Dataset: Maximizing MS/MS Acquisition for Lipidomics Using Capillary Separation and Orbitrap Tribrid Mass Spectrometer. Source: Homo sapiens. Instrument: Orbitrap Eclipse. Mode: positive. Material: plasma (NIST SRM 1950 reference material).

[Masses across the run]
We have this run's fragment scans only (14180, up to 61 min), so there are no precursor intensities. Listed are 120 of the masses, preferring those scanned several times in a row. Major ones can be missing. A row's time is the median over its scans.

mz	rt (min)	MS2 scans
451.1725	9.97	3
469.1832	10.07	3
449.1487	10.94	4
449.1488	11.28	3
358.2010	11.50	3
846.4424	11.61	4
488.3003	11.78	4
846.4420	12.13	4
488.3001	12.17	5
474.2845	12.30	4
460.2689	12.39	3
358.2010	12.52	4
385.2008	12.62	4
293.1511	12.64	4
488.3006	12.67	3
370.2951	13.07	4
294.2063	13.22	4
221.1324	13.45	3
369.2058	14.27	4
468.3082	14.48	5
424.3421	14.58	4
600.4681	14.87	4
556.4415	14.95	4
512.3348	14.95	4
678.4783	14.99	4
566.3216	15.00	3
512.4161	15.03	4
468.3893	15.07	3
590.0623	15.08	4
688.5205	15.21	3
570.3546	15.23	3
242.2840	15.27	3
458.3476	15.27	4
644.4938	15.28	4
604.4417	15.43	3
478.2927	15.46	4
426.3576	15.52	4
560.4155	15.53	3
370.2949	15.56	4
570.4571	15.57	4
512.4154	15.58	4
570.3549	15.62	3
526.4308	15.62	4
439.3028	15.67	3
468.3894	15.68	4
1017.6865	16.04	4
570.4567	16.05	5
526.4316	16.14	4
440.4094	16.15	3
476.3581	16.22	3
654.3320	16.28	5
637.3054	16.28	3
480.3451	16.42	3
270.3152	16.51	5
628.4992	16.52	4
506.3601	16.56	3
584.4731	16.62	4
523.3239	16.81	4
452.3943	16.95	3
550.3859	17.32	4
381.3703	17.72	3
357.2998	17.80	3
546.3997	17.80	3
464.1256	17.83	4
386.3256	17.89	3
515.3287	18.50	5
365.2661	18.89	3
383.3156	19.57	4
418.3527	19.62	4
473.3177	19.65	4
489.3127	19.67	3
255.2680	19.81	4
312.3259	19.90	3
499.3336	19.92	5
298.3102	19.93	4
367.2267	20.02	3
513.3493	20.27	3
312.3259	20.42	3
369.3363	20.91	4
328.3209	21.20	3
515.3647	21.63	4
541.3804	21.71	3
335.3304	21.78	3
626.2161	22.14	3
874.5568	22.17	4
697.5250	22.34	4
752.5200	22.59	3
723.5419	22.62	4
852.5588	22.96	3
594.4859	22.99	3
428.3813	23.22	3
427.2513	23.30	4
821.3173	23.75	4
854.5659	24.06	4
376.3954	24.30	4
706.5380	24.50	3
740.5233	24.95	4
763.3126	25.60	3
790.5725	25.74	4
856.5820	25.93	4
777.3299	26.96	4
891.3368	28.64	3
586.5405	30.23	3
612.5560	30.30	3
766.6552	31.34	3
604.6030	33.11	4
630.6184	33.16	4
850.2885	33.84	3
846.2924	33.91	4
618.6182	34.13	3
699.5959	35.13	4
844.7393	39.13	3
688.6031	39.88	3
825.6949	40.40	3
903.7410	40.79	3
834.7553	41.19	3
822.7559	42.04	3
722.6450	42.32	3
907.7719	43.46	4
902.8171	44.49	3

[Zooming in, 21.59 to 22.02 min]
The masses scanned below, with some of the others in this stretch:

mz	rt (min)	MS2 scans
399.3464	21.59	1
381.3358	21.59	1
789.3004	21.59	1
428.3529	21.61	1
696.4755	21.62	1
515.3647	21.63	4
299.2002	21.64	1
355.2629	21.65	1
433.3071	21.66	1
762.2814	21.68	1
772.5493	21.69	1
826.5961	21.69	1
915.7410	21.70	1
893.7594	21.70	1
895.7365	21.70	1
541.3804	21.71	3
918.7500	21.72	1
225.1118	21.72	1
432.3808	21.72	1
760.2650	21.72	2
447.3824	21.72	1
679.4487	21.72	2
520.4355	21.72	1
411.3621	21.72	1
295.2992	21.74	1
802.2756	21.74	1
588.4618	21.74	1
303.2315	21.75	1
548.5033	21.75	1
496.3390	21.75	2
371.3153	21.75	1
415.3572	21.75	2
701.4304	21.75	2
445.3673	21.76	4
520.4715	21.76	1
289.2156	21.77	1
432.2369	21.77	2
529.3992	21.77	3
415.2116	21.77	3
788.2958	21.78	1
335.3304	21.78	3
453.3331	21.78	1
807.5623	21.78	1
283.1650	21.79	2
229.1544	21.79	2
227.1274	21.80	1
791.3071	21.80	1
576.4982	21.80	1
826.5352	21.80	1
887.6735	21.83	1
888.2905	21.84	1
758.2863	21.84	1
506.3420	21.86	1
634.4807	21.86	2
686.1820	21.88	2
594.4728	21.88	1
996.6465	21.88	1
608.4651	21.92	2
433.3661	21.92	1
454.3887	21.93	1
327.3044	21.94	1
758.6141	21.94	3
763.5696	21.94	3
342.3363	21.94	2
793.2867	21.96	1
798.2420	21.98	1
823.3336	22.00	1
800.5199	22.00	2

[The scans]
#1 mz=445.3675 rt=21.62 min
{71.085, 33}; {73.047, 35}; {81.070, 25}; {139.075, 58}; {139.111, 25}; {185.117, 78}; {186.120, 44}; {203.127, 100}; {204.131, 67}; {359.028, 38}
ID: Fragments with one fitting formula: 139.111 C9H15O+, 81.070 C6H9+, 71.085 C5H11+. Formula: undetermined. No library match.

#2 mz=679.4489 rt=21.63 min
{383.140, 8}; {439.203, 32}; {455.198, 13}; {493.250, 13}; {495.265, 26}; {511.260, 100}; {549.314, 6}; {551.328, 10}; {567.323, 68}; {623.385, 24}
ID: Ion formula probably C42H64O5P+. Confidence 0.53.
Fragment ions:
  383.140 C22H24O4P+
  439.203 C26H32O4P+
  455.198 C26H32O5P+
  493.250 C30H38O4P+
  495.265 C30H40O4P+
  511.260 C30H40O5P+
  551.328 C34H48O4P+
  567.323 C34H48O5P+
  623.385 C38H56O5P+ loss of C4H8
Possible structures for C42H63O5P [M+H]+ (probability):
  0.14 CC(C)(C)c1ccc(OP(=O)(Oc2ccc(C(C)(C)C)cc2C(C)(C)C)Oc2ccc(C(C)(C)CO)cc2C(C)(C)C)c(C(C)(C)C)c1 (in silico)
  0.86 something else

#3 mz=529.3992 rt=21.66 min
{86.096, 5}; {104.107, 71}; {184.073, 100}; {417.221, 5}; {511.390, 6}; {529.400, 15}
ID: Tentative formulas, best first: C32H53N2O4+ 0.85; C25H58N2O7P+ 0.12. Under C32H53N2O4+: fragment formulas: 104.107 C5H14NO+, 86.096 C5H12N+. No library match.

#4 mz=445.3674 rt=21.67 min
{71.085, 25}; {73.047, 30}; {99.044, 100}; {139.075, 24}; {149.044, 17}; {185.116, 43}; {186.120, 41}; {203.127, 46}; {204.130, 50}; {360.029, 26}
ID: Ion formula probably C29H49O3+. Confidence 0.53.
Fragment ions:
  71.085 C5H11+
  99.044 C5H7O2+
  139.075 C8H11O2+
  185.116 C10H17O3+

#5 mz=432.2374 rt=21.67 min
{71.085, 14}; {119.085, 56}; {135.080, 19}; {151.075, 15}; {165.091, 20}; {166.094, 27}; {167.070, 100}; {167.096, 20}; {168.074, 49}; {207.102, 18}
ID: Fragments with one fitting formula: 167.070 C9H11O3+, 165.091 C10H13O2+, 151.075 C9H11O2+, 135.080 C9H11O+, 119.085 C9H11+, 71.085 C5H11+. Formula: undetermined. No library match.

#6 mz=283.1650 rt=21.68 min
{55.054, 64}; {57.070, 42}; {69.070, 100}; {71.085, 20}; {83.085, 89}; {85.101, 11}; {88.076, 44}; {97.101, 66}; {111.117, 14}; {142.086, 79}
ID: Ion formula probably C14H23N2O4+. Confidence 0.76.
Fragment ions:
  55.054 C4H7+
  57.070 C4H9+
  69.070 C5H9+
  71.085 C5H11+
  83.085 C6H11+
  85.101 C6H13+
  88.076 C4H10NO+
  97.101 C7H13+
  111.117 C8H15+
  142.086 C7H12NO2+

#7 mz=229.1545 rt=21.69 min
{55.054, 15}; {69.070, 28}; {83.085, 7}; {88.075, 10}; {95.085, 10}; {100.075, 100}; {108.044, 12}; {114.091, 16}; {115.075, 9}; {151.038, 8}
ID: Ion formula probably C11H21N2O3+. Confidence 0.81.
Fragment ions:
  55.054 C4H7+
  69.070 C5H9+
  83.085 C6H11+
  88.075 C4H10NO+
  95.085 C7H11+
  100.075 C5H10NO+
  108.044 C6H6NO+
  114.091 C6H12NO+
  115.075 C6H11O2+

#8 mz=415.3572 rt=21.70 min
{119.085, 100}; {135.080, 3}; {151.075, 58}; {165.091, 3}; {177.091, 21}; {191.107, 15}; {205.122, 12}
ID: Composition C28H47O2+; not identified further. Confidence 0.98.
Fragment ions:
  119.085 C9H11+
  151.075 C9H11O2+
  177.091 C11H13O2+
  191.107 C12H15O2+
  205.122 C13H17O2+

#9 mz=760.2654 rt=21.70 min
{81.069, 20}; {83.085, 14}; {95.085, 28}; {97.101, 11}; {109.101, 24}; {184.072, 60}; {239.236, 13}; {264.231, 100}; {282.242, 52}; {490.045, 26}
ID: Fragments with one fitting formula: 109.101 C8H13+, 97.101 C7H13+, 95.085 C7H11+, 83.085 C6H11+, 81.069 C6H9+. Formula: undetermined. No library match.

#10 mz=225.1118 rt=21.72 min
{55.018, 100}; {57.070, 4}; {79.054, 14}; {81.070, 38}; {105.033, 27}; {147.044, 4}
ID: Likely formula C12H16O4 ([M+H]+, ion C12H17O4+). Confidence 0.93.
Fragment ions:
  55.018 C3H3O+
  79.054 C6H7+
  81.070 C6H9+
  105.033 C7H5O+
Possible structures for C12H16O4 [M+H]+ (probability):
  0.08 (2-prop-2-enoyloxycyclohexyl) prop-2-enoate, C=CC(=O)OC1CCCCC1OC(=O)C=C
  0.08 (4-prop-2-enoyloxycyclohexyl) prop-2-enoate, C=CC(=O)OC1CCC(OC(=O)C=C)CC1
  0.03 (3-prop-2-enoyloxycyclohexyl) prop-2-enoate, C=CC(=O)OC1CCCC(OC(=O)C=C)C1
  0.81 something else

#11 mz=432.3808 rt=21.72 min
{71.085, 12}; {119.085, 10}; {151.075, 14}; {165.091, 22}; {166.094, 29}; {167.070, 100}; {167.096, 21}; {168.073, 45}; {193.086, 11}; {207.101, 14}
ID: Fragments with one fitting formula: 167.070 C9H11O3+, 165.091 C10H13O2+, 151.075 C9H11O2+, 119.085 C9H11+, 71.085 C5H11+. Formula: undetermined. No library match.

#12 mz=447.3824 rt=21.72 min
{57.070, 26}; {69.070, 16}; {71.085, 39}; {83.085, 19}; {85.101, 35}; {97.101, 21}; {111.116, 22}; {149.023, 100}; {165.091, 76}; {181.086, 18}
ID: Likely formula C29H50O3 ([M+H]+, ion C29H51O3+). Confidence 0.75.
Fragment ions:
  57.070 C4H9+
  69.070 C5H9+
  71.085 C5H11+
  83.085 C6H11+
  85.101 C6H13+
  97.101 C7H13+
  111.116 C8H15+
  165.091 C10H13O2+
  181.086 C10H13O3+
Possible structures for C29H50O3 [M+H]+ (probability):
  0.11 Tocopherylquinone, CC1=C(C)C(=O)C(CCC(C)(O)CCCC(C)CCCC(C)CCCC(C)C)=C(C)C1=O
  0.09 Cc1c(O)c(C)c2c(c1CO)OC(C)(CCCC(C)CCCC(C)CCCC(C)C)CC2
  0.06 CC1=C(C)C2(O)OC(C)(CCCC(C)CCCC(C)CCCC(C)C)CCC2=C(C)C1=O
  0.04 CC1=C(C)C2=C(CCC(C)(CCCC(C)CCCC(C)CCCC(C)C)O2)C(C)(O)C1=O
  0.04 Cc1c(C)c2c(c(C)c1OO)CCC(C)(CCCC(C)CCCC(C)CCCC(C)C)O2
  0.66 something else

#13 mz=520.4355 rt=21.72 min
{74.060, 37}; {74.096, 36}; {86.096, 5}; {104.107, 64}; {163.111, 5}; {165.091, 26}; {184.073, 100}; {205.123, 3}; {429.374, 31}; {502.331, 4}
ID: Fragments with one fitting formula: 165.091 C10H13O2+, 104.107 C5H14NO+, 74.096 C4H12N+, 74.060 C3H8NO+. Formula: undetermined. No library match.

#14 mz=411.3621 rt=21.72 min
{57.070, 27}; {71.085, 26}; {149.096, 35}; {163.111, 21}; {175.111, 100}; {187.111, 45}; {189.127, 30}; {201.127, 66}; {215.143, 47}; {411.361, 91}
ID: Ion formula probably C29H47O+. Confidence 0.89.
Fragment ions:
  57.070 C4H9+
  71.085 C5H11+
  149.096 C10H13O+
  163.111 C11H15O+
  175.111 C12H15O+
  187.111 C13H15O+
  189.127 C13H17O+
  201.127 C14H17O+
  215.143 C15H19O+
  411.361 C29H47O+ precursor

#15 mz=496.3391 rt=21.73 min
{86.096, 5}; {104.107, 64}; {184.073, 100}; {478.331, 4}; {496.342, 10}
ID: [M+H]+ of LPC 16:0, C24H50NO7P (rule-based lipid annotation).
Fragment ions:
  86.096 C5H12N+
  104.107 C5H14NO+
  184.073 C5H15NO4P+
  496.342 C24H51NO7P+ precursor

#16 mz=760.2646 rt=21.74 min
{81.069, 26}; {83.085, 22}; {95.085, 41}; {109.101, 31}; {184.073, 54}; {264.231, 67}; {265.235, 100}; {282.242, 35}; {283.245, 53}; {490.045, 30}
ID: Fragments with one fitting formula: 109.101 C8H13+, 95.085 C7H11+, 83.085 C6H11+, 81.069 C6H9+. Formula: undetermined. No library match.

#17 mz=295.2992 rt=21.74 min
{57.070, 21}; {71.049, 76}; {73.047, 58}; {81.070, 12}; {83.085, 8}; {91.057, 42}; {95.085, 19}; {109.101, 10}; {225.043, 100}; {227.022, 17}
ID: Likely formula C20H38O ([M+H]+, ion C20H39O+). Much of the strong signal is not assigned to this ion.

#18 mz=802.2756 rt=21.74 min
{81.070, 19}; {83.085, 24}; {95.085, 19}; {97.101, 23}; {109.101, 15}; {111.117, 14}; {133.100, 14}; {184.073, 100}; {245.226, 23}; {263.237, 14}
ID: Fragments with one fitting formula: 133.100 C10H13+, 111.117 C8H15+, 109.101 C8H13+, 97.101 C7H13+, 95.085 C7H11+, 83.085 C6H11+, 81.070 C6H9+. Formula: undetermined. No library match.

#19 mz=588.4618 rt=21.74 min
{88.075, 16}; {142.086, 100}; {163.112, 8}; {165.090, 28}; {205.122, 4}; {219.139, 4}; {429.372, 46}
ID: Level 4: C36H62NO5+.
Fragment ions:
  163.112 C11H15O+
  165.090 C10H13O2+
  429.372 C29H49O2+

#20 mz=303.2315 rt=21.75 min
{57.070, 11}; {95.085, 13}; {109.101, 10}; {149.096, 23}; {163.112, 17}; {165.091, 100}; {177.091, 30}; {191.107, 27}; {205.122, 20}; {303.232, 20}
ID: Composition C20H31O2+; not identified further. Confidence 0.99.
Fragment ions:
  57.070 C4H9+
  95.085 C7H11+
  109.101 C8H13+
  149.096 C10H13O+
  163.112 C11H15O+
  165.091 C10H13O2+
  177.091 C11H13O2+
  191.107 C12H15O2+
  205.122 C13H17O2+ loss of C7H14
  303.232 C20H31O2+ precursor

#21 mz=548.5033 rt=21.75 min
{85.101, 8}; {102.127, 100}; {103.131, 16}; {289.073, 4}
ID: Tentative formulas, best first: C35H66NO3+ 0.74. Top candidate: [M+H]+ of C35H65NO3. Under C35H66NO3+: assigned ions: 102.127 C6H16N+, 85.101 C6H13+. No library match.

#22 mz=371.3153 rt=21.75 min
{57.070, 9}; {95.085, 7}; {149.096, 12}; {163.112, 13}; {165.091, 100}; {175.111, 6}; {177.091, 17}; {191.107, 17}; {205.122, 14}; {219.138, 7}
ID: Tentative formulas, best first: C22H43O4+ 0.87. Top candidate: [M+H]+ of C22H42O4. Under C22H43O4+: fragment formulas: 175.111 C12H15O+, 165.091 C10H13O2+, 163.112 C11H15O+, 149.096 C10H13O+, 95.085 C7H11+, 57.070 C4H9+. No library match.

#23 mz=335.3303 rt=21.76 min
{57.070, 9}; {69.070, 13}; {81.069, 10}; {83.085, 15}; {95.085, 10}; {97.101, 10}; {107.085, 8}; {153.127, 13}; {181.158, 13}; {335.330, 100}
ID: Ion formula probably C23H43O+. Confidence 0.53.
Fragment ions:
  57.070 C4H9+
  69.070 C5H9+
  81.069 C6H9+
  83.085 C6H11+
  95.085 C7H11+
  97.101 C7H13+
  107.085 C8H11+
  153.127 C10H17O+
  181.158 C12H21O+
  335.330 C23H43O+ precursor

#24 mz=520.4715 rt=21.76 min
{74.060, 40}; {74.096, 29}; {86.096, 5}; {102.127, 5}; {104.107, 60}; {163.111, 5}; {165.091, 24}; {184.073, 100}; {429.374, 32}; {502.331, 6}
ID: Fragments with one fitting formula: 165.091 C10H13O2+, 104.107 C5H14NO+, 74.096 C4H12N+, 74.060 C3H8NO+. Formula: undetermined. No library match.

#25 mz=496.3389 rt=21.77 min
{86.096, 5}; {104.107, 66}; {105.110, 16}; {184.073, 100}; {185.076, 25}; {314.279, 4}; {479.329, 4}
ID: lysophosphatidylcholine; LPC 16:0; C24H50NO7P; [M+H]+.
Fragment ions:
  86.096 C5H12N+
  104.107 C5H14NO+
  184.073 C5H15NO4P+

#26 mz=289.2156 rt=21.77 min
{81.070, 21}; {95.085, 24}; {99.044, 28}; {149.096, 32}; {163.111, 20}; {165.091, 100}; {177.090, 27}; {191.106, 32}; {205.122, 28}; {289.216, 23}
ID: Ion formula probably C19H29O2+. Confidence 0.76.
Fragment ions:
  81.070 C6H9+
  95.085 C7H11+
  99.044 C5H7O2+
  149.096 C10H13O+
  163.111 C11H15O+
  165.091 C10H13O2+
  177.090 C11H13O2+
  191.106 C12H15O2+ loss of C7H14
  205.122 C13H17O2+ loss of C6H12
  289.216 C19H29O2+ precursor

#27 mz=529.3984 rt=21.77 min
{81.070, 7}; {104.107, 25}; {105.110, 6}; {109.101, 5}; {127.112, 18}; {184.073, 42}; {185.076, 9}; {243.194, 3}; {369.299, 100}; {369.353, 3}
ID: Fragments with one fitting formula: 127.112 C8H15O+, 104.107 C5H14NO+, 81.070 C6H9+. Tentative formulas, best first: C32H53N2O4+ 0.19. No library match.

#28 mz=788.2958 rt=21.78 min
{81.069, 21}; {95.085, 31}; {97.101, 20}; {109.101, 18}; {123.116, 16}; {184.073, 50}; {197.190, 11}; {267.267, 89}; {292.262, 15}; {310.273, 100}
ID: Fragments with one fitting formula: 123.116 C9H15+, 109.101 C8H13+, 97.101 C7H13+, 95.085 C7H11+, 81.069 C6H9+. Formula: undetermined. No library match.

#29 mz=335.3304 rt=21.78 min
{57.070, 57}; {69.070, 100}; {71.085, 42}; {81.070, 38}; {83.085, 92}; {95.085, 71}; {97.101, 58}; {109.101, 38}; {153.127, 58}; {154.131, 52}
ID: Tentative formulas, best first: C23H43O+ 0.71. Under C23H43O+: fragments: 153.127 C10H17O+, 109.101 C8H13+, 97.101 C7H13+, 95.085 C7H11+, 83.085 C6H11+, 81.070 C6H9+, 71.085 C5H11+, 69.070 C5H9+, 57.070 C4H9+. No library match.

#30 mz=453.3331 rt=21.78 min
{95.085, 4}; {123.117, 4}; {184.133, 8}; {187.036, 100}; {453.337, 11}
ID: Composition C28H46NaO3+; not identified further. This ion alone may not settle the call. Confidence 0.91.
Fragment ions:
  187.036 C9H8NaO3+
  453.337 C28H46NaO3+ precursor

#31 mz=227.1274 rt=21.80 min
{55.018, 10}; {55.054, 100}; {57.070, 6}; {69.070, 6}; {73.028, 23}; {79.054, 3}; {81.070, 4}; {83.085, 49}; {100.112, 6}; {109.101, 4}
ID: Likely formula C12H18O4 ([M+H]+, ion C12H19O4+). Confidence 0.97.
Fragment ions:
  55.018 C3H3O+
  55.054 C4H7+
  57.070 C4H9+
  69.070 C5H9+
  73.028 C3H5O2+
  83.085 C6H11+
  109.101 C8H13+
Possible structures for C12H18O4 [M+H]+ (probability):
  0.48 1,6-Bis(acryloyloxy)hexane, C=CC(=O)OCCCCCCOC(=O)C=C
  0.07 (3-methyl-5-prop-2-enoyloxypentyl) prop-2-enoate, C=CC(=O)OCCC(C)CCOC(=O)C=C
  0.04 2-prop-2-enoyloxyhexyl prop-2-enoate, C=CC(=O)OCC(CCCC)OC(=O)C=C
  0.04 5-prop-2-enoyloxyhexyl prop-2-enoate, C=CC(=O)OCCCCC(C)OC(=O)C=C
  0.37 something else

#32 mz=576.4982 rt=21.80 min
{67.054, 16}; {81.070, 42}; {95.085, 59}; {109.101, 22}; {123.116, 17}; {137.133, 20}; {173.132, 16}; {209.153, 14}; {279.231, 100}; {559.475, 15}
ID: Likely formula C36H62O4 ([M+NH4]+, ion C36H66NO4+). Confidence 0.95.
Fragment ions:
  67.054 C5H7+
  81.070 C6H9+
  95.085 C7H11+
  109.101 C8H13+
  123.116 C9H15+
  137.133 C10H17+
  173.132 C13H17+
  209.153 C13H21O2+
  279.231 C18H31O2+
Possible structures for C36H62O4 [M+NH4]+ (probability):
  0.15 CCCCCC=CCC=CCCCCCCCC(=O)OC(C=CC=CCCCCCCCC(=O)O)CCCCC
  0.10 CCCCCC=CCC=CCCCCCCCC(=O)OC(CC=CCC=CCCCCCCCC(=O)O)CCC
  0.07 FAHFA 18:2/18:2, CCCCCC=CCC=CCCCCCCCC(=O)OC(C=CCC=CCCCCC)CCCCCCC(=O)O
  0.68 something else

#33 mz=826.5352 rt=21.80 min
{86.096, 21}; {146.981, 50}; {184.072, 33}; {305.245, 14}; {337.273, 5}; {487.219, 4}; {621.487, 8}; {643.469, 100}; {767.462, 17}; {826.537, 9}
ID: Likely formula C46H78NO8P ([M+Na]+, ion C46H78NNaO8P+). Confidence 0.96. Class: Glycerophospholipids.
Fragment ions:
  86.096 C5H12N+
  146.981 C2H5NaO4P+
  305.245 C18H34NaO2+
  337.273 C21H37O3+
  487.219 C25H37NaO6P+
  621.487 C41H65O4+
  767.462 C43H69NaO8P+ loss of C3H9N
  826.537 C46H78NNaO8P+ precursor

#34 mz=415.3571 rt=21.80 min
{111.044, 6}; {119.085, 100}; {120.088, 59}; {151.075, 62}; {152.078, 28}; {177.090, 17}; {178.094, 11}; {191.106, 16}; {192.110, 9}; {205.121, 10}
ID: Composition C28H47O2+; not identified further. Confidence 0.94.
Fragment ions:
  111.044 C6H7O2+
  119.085 C9H11+
  151.075 C9H11O2+
  177.090 C11H13O2+
  191.106 C12H15O2+
  205.121 C13H17O2+
Possible structures for C28H46O2 [M+H]+ (probability):
  0.23 CC(C)=CCCC(C)CCCC(C)CCCC1(C)CCc2cc(O)c(C)c(C)c2O1
  0.16 CC(=CCCC1(C)CCc2c(C)c(O)cc(C)c2O1)CCCC(C)CCCC(C)C
  0.03 CC(=CCC1=C(C)C(=O)C=C(C)C1=O)CCCC(C)CCCC(C)CCCC(C)C
  0.58 something else

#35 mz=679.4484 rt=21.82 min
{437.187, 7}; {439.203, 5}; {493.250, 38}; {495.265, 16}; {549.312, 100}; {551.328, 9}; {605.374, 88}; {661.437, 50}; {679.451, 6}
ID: Likely formula C42H63O5P ([M+H]+, ion C42H64O5P+). This scan alone may not settle the call. Confidence 0.77.
Fragment ions:
  437.187 C26H30O4P+
  439.203 C26H32O4P+
  493.250 C30H38O4P+
  495.265 C30H40O4P+
  549.312 C34H46O4P+
  551.328 C34H48O4P+
  605.374 C38H54O4P+ loss of C4H10O
  661.437 C42H62O4P+ loss of H2O
  679.451 C42H64O5P+ precursor
Possible structures for C42H63O5P [M+H]+ (probability):
  0.11 CC(C)(C)c1ccc(OP(=O)(Oc2ccc(C(C)(C)C)cc2C(C)(C)C)Oc2ccc(C(C)(C)CO)cc2C(C)(C)C)c(C(C)(C)C)c1 (in silico)
  0.89 something else

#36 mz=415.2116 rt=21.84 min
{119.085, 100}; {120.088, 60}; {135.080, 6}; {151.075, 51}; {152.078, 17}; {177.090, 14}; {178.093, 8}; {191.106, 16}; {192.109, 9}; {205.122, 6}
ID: Ion formula probably C24H31O6+. Confidence 0.75.
Fragment ions:
  119.085 C9H11+
  135.080 C9H11O+
  151.075 C9H11O2+
  177.090 C11H13O2+
  191.106 C12H15O2+
  205.122 C13H17O2+

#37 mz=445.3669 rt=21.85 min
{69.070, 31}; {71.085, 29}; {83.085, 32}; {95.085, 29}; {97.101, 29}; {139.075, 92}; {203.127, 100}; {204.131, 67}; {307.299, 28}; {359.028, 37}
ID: Fragments with one fitting formula: 97.101 C7H13+, 95.085 C7H11+, 83.085 C6H11+, 71.085 C5H11+, 69.070 C5H9+. Formula: undetermined. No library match.

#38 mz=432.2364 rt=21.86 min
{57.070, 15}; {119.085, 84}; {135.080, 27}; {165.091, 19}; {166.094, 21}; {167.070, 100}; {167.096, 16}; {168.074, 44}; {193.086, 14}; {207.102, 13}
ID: Fragments with one fitting formula: 167.070 C9H11O3+, 165.091 C10H13O2+, 135.080 C9H11O+, 119.085 C9H11+, 57.070 C4H9+. Formula: undetermined. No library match.

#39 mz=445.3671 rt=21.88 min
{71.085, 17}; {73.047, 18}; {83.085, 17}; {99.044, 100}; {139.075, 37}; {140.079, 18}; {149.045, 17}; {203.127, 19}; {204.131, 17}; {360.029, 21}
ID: Ion formula probably C29H49O3+. Confidence 0.50.
Fragment ions:
  71.085 C5H11+
  83.085 C6H11+
  99.044 C5H7O2+
  139.075 C8H11O2+

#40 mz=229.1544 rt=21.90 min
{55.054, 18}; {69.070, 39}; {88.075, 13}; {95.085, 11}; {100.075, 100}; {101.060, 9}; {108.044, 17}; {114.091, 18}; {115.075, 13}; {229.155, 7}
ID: Ion formula probably C11H21N2O3+. Confidence 0.81.
Fragment ions:
  55.054 C4H7+
  69.070 C5H9+
  88.075 C4H10NO+
  95.085 C7H11+
  100.075 C5H10NO+
  101.060 C5H9O2+
  108.044 C6H6NO+
  114.091 C6H12NO+
  115.075 C6H11O2+
  229.155 C11H21N2O3+ precursor

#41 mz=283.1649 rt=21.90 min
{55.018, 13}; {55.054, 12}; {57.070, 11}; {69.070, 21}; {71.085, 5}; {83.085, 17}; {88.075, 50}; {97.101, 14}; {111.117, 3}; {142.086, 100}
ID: Ion formula probably C14H23N2O4+. Confidence 0.74.
Fragment ions:
  55.018 C3H3O+
  55.054 C4H7+
  57.070 C4H9+
  69.070 C5H9+
  71.085 C5H11+
  83.085 C6H11+
  88.075 C4H10NO+
  97.101 C7H13+
  142.086 C7H12NO2+

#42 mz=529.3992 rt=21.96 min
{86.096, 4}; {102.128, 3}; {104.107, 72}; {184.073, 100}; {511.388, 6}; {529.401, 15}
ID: Tentative formulas, best first: C32H53N2O4+ 0.90. Under C32H53N2O4+: fragment formulas: 511.388 C32H51N2O3+, 104.107 C5H14NO+, 86.096 C5H12N+. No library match.

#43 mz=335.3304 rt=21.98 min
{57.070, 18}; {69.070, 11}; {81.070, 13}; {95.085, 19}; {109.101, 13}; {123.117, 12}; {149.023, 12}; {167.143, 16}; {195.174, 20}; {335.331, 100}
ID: Ion formula probably C23H43O+. Confidence 0.53.
Fragment ions:
  57.070 C4H9+
  69.070 C5H9+
  81.070 C6H9+
  95.085 C7H11+
  109.101 C8H13+
  123.117 C9H15+
  167.143 C11H19O+
  195.174 C13H23O+
  335.331 C23H43O+ precursor

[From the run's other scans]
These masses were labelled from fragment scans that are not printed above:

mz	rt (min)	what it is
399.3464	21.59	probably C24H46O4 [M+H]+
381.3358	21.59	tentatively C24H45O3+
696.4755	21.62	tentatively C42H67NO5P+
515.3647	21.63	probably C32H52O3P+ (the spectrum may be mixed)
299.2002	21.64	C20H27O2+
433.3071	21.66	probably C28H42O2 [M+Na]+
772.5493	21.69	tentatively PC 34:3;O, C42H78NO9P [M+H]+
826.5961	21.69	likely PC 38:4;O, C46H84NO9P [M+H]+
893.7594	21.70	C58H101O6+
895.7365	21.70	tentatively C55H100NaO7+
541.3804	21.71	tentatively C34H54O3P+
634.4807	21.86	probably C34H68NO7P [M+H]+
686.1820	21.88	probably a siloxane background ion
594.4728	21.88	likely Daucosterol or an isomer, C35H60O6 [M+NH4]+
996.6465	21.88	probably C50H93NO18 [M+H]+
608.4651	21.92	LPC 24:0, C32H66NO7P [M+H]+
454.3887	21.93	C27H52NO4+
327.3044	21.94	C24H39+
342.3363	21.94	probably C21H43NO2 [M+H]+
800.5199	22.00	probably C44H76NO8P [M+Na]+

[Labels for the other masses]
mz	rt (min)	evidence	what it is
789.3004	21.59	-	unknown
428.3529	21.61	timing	probably [M+NH4]+ of the molecule that gives 433.3071 (C28H42O2)
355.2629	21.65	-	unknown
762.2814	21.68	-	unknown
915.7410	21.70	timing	probably [2M+Na]+ of the molecule that gives 447.3824 (C29H50O3)
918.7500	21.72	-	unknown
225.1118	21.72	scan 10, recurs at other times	probably C12H16O4 [M+H]+ (perhaps background, or a peak's tail)
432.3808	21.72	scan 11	unknown
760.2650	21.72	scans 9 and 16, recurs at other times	unknown (perhaps background, or a peak's tail)
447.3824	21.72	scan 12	probably C29H50O3 [M+H]+
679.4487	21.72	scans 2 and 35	probably C42H63O5P [M+H]+
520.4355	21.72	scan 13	unknown
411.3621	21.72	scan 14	tentatively C29H47O+
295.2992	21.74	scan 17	probably C20H38O [M+H]+ (the spectrum may be mixed)
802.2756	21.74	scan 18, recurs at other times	unknown (perhaps background, or a peak's tail)
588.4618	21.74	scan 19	C36H62NO5+
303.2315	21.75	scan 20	C20H31O2+
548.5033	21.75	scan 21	unknown
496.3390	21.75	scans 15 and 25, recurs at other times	LPC 16:0, C24H50NO7P [M+H]+ (perhaps background, or a peak's tail)
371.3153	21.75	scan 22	unknown
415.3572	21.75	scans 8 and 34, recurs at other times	C28H47O2+ (perhaps background, or a peak's tail)
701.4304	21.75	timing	probably [M+Na]+ of the molecule that gives 679.4487 (C42H63O5P)
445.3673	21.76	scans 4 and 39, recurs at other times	tentatively C29H49O3+ (perhaps background, or a peak's tail)
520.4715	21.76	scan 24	unknown
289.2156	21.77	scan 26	tentatively C19H29O2+
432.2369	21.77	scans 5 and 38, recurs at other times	unknown (perhaps background, or a peak's tail)
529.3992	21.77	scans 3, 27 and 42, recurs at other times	unknown (perhaps background, or a peak's tail)
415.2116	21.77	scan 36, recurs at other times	tentatively C24H31O6+ (perhaps background, or a peak's tail)
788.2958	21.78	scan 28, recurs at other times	unknown (perhaps background, or a peak's tail)
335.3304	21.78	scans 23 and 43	tentatively C23H43O+
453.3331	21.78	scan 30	probably C28H46NaO3+
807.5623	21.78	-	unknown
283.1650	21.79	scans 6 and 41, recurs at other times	tentatively C14H23N2O4+ (perhaps background, or a peak's tail)
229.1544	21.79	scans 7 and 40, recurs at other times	tentatively C11H21N2O3+ (perhaps background, or a peak's tail)
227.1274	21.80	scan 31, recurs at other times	probably C12H18O4 [M+H]+ (perhaps background, or a peak's tail)
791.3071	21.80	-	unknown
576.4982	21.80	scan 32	probably C36H62O4 [M+NH4]+
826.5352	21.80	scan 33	probably C46H78NO8P [M+Na]+
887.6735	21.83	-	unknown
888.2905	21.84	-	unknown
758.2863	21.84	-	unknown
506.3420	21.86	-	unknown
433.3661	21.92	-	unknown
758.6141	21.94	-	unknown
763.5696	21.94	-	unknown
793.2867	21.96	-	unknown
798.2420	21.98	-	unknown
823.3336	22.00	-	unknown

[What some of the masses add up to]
- At 21.66 min, 2 masses probably come from one molecule, C28H42O2: 433.3071 [M+Na]+ and 428.3529 [M+NH4]+.
- At 21.72 min, 2 masses probably come from one molecule, C29H50O3: 447.3824 [M+H]+ and 915.7410 [2M+Na]+.
- At 21.72 min, 2 masses probably come from one molecule, C42H63O5P: 679.4487 [M+H]+ and 701.4304 [M+Na]+.